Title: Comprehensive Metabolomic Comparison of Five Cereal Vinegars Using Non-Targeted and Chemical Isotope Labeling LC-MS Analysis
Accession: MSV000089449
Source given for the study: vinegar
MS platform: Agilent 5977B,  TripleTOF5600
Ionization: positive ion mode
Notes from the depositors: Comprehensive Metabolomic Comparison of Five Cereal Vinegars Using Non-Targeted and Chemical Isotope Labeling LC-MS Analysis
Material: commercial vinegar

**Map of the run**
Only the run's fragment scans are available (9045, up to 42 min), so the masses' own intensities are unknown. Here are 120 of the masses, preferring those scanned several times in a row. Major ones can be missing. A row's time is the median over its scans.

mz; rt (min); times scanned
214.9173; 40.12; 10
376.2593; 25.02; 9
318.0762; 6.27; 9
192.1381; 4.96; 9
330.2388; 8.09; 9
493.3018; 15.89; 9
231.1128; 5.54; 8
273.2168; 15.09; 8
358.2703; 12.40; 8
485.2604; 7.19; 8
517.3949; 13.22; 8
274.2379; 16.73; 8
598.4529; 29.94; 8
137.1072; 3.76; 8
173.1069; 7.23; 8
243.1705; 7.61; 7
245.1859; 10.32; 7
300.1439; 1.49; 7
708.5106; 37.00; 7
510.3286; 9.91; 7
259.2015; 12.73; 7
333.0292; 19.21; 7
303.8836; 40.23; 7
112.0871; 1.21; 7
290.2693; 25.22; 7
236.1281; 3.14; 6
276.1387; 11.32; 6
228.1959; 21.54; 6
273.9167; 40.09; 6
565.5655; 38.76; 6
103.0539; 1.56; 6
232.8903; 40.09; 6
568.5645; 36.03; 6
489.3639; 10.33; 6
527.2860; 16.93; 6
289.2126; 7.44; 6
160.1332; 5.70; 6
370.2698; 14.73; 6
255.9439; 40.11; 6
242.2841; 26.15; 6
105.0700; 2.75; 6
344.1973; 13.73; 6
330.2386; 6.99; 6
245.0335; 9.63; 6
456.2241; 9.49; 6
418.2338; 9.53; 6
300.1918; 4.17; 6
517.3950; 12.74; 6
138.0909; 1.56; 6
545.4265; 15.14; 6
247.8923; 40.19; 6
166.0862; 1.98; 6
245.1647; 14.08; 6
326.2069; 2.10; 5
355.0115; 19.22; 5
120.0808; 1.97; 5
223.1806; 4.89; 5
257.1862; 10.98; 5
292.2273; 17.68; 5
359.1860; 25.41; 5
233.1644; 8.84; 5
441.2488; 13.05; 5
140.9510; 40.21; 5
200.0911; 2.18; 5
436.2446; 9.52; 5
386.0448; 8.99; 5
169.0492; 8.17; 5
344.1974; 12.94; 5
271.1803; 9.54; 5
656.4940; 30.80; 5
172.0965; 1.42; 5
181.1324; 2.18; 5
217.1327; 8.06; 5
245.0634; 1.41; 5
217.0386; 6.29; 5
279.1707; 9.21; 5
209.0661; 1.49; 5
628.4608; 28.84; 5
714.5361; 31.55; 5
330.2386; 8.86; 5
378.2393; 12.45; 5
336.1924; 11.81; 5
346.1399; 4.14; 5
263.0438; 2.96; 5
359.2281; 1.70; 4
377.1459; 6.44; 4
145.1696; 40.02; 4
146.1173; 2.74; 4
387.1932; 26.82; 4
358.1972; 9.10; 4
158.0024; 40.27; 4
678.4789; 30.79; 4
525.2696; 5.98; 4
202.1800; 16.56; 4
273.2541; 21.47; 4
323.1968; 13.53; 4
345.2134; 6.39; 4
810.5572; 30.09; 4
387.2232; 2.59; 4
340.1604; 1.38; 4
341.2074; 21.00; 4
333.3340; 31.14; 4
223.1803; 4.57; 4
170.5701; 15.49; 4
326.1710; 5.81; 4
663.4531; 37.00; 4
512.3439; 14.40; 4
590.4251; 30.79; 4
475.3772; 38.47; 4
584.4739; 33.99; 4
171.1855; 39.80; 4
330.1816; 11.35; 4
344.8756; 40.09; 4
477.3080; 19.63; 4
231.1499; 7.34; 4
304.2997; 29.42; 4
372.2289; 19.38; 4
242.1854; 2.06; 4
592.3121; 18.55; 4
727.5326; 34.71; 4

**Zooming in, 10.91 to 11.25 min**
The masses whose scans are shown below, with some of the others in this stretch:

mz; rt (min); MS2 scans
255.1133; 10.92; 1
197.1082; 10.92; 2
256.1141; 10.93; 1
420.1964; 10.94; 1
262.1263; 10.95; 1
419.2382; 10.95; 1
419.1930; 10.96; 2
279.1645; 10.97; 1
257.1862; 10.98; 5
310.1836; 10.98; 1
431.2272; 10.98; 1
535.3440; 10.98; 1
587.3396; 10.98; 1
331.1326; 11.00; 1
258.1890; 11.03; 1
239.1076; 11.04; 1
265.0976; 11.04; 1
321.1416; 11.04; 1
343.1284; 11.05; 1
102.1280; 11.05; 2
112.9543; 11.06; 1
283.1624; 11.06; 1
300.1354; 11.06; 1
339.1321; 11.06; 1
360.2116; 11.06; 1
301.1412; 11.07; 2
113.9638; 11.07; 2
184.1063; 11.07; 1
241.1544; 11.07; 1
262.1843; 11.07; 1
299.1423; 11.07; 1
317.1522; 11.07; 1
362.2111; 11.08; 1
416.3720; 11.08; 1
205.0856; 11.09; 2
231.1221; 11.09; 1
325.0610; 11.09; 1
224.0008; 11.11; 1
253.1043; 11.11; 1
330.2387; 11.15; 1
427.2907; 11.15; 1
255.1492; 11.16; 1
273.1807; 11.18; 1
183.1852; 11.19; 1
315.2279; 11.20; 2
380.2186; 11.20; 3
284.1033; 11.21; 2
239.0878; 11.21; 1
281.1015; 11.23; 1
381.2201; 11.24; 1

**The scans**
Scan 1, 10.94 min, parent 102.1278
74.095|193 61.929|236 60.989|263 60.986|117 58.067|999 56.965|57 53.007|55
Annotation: Ion formula probably C6H16N+. This spectrum alone may not be enough to confirm it. Much of the strong signal is not assigned to this ion.

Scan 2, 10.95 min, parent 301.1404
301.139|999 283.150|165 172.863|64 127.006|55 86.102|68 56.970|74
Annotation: Ion formula probably C16H22NaO4+.

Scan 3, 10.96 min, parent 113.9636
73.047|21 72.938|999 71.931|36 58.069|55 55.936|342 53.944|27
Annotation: Reads as inorganic or metal-containing ion.

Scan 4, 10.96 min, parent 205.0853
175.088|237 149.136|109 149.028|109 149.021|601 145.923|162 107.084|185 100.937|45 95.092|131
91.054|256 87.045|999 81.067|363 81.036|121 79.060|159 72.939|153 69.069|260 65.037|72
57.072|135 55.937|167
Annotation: Ion formula probably C12H13O3+. This spectrum alone may not be enough to confirm it. Much of the strong signal is not assigned to this ion.

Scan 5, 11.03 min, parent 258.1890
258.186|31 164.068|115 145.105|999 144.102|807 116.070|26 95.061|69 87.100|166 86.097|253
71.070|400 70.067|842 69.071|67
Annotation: Ion formula C13H25N2O3+; adduct and structure open. The selected precursor is its M+1 isotope peak.

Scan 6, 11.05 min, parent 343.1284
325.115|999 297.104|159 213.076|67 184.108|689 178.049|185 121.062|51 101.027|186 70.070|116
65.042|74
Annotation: Ion formula probably C16H20N2NaO5+. This ion alone may not settle the call.
Peak formulas, by exact mass:
m/z 325.115 C16H18N2NaO4+ (H2O lost)
m/z 213.076 C10H13O5+
m/z 178.049 C7H9NNaO3+

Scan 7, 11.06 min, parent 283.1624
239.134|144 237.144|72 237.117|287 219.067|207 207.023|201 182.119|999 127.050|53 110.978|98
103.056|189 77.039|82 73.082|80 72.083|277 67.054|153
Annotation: Fragments with one fitting formula: 77.039 C6H5+, 67.054 C5H7+. Formula: undetermined. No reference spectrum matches.

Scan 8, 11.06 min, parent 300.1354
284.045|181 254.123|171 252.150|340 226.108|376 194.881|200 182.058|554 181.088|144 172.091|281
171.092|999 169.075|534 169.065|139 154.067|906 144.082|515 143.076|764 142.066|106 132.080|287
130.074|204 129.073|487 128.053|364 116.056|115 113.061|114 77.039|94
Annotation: Neutral losses: C5H7NO3 to 171.092. Fragments with one fitting formula: 142.066 C10H8N+, 113.061 C6H9O2+, 77.039 C6H5+. Formula: undetermined. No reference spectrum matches.

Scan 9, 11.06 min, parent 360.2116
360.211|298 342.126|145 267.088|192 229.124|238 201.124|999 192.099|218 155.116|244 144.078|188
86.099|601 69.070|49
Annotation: C16H30N3O6+; most likely C16H29N3O6 as [M+H]+. No structure assigned.
Peak formulas, by exact mass:
m/z 360.211 C16H30N3O6+ (precursor)
m/z 229.124 C15H17O2+
m/z 201.124 C9H17N2O3+
m/z 144.078 C5H10N3O2+
m/z 69.070 C5H9+

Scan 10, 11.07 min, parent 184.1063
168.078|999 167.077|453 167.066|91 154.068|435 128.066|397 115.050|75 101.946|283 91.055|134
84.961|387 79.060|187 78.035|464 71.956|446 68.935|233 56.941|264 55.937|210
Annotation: Fragments with one fitting formula: 115.050 C4H7N2O2+. Formula: undetermined. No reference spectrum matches.

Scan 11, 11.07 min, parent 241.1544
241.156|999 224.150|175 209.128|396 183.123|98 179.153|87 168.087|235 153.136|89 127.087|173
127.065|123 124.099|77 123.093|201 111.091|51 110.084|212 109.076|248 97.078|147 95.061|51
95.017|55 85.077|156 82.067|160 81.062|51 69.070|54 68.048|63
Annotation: Ion formula probably C12H21N2O3+. This spectrum alone may not be enough to confirm it.

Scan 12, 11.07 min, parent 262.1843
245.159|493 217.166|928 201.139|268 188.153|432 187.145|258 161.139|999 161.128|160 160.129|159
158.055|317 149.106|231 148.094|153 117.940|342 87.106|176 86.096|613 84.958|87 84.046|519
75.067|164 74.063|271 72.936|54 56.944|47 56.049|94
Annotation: Neutral losses: NH3 to 245.159. Fragments with one fitting formula: 86.096 C5H12N+, 56.049 C3H6N+. Formula: undetermined. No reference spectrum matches.

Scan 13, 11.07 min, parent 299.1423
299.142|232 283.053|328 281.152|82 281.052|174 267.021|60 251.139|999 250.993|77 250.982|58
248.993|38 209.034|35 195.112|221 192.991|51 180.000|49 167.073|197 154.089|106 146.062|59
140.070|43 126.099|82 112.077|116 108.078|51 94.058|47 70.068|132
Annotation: Neutral losses: CH4S to 251.139. Fragments with one fitting formula: 112.077 C6H10NO+. Formula: undetermined. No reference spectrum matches.

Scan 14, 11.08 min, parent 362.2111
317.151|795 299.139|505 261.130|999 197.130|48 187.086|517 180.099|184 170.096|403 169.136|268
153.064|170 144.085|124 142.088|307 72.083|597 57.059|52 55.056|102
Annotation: C16H32N3O4S+; most likely C16H31N3O4S as [M+H]+. No structure assigned. This scan alone may not settle the call.
Peak formulas, by exact mass:
m/z 317.151 C14H25N2O4S+ (C2H7N lost)
m/z 261.130 C14H19N3S+•
m/z 187.086 C11H11N2O+
m/z 180.099 C5H14N3O4+
m/z 170.096 C12H12N+
m/z 144.085 C7H14NS+

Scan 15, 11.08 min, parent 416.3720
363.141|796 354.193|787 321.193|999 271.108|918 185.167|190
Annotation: Ion formula probably C24H50NO4+.

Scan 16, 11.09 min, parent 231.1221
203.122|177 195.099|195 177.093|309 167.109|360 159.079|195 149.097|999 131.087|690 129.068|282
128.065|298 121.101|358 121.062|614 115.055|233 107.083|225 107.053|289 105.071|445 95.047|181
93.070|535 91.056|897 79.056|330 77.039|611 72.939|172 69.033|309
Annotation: Ion formula probably C11H19O5+. This spectrum alone may not be enough to confirm it.

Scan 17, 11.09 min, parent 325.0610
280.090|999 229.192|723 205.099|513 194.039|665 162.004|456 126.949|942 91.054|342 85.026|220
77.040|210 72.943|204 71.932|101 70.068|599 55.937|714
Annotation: Fragments with one fitting formula: 91.054 C7H7+, 77.040 C6H5+. Formula: undetermined. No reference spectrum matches.

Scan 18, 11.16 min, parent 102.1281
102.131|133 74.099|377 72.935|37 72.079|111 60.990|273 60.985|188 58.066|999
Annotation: Ion formula probably C6H16N+. This spectrum alone may not be enough to confirm it.
Peak formulas, by exact mass:
m/z 58.066 C3H8N+ (C3H8 lost)
Possible structures (probability):
Triethylamine, CCN(CC)CC as [M+H]+ 0.25
hexylamine, CCCCCCN as [M+H]+ 0.07
diethyl(dimethyl)azanium, CC[N+](C)(C)CC as [M]+ 0.03
something else 0.65

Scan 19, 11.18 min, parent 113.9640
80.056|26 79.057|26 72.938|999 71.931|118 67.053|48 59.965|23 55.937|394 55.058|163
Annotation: Reads as inorganic or metal-containing ion.

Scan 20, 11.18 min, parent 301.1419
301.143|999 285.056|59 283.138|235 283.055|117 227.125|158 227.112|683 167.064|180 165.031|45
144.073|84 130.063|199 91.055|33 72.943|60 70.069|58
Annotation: Ion formula probably C16H22NaO4+. This ion alone may not settle the call.

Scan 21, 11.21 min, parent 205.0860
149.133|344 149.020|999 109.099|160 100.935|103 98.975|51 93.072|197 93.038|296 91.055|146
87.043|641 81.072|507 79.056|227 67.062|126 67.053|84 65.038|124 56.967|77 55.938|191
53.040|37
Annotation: Ion formula probably C12H13O3+. This scan alone may not settle the call. Much of the strong signal is not assigned to this ion.

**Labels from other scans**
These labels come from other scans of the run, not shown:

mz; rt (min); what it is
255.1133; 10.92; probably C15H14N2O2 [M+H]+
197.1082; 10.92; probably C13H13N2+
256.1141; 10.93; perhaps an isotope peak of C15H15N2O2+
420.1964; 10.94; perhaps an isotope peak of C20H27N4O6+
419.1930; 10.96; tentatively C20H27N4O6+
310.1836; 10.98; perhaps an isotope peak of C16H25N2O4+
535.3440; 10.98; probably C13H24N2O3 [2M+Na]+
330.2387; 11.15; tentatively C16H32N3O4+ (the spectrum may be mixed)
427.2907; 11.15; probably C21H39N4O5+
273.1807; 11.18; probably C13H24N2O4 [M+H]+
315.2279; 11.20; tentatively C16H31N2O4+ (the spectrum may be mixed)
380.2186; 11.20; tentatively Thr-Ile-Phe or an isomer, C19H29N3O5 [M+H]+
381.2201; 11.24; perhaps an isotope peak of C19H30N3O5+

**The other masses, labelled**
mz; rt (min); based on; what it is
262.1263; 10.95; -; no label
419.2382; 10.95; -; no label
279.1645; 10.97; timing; probably [M+Na]+ of the molecule that gives 535.3440 (C13H24N2O3)
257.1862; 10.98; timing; probably [M+H]+ of the molecule that gives 535.3440 (C13H24N2O3)
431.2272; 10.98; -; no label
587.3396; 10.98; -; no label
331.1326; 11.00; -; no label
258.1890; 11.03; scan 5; perhaps an isotope peak of C13H25N2O3+
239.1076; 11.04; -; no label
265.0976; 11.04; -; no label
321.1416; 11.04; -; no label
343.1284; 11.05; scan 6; tentatively C16H20N2NaO5+
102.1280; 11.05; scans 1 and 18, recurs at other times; tentatively C6H16N+ (the spectrum may be mixed) (perhaps background, or a peak's tail)
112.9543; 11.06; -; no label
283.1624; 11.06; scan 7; no label
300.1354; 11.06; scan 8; no label
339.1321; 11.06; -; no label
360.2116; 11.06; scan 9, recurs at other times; probably C16H29N3O6 [M+H]+ (perhaps background, or a peak's tail)
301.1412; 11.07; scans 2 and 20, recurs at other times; tentatively C16H22NaO4+ (perhaps background, or a peak's tail)
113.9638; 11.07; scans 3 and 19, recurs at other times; probably an inorganic or metal-containing ion (perhaps background, or a peak's tail)
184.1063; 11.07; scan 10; no label
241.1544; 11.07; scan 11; tentatively C12H21N2O3+
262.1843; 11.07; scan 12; no label
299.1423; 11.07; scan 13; no label
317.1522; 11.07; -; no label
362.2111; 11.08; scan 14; probably C16H31N3O4S [M+H]+
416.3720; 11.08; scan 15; tentatively C24H50NO4+
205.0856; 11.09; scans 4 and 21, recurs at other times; tentatively C12H13O3+ (the spectrum may be mixed) (perhaps background, or a peak's tail)
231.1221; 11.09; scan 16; tentatively C11H19O5+
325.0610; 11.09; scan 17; no label
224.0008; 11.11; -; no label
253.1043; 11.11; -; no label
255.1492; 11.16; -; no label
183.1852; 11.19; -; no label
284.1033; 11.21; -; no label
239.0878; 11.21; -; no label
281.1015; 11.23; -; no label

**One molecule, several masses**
- At 10.98 min, 3 masses probably come from one molecule, C13H24N2O3: 535.3440 [2M+Na]+, 257.1862 [M+H]+ and 279.1645 [M+Na]+.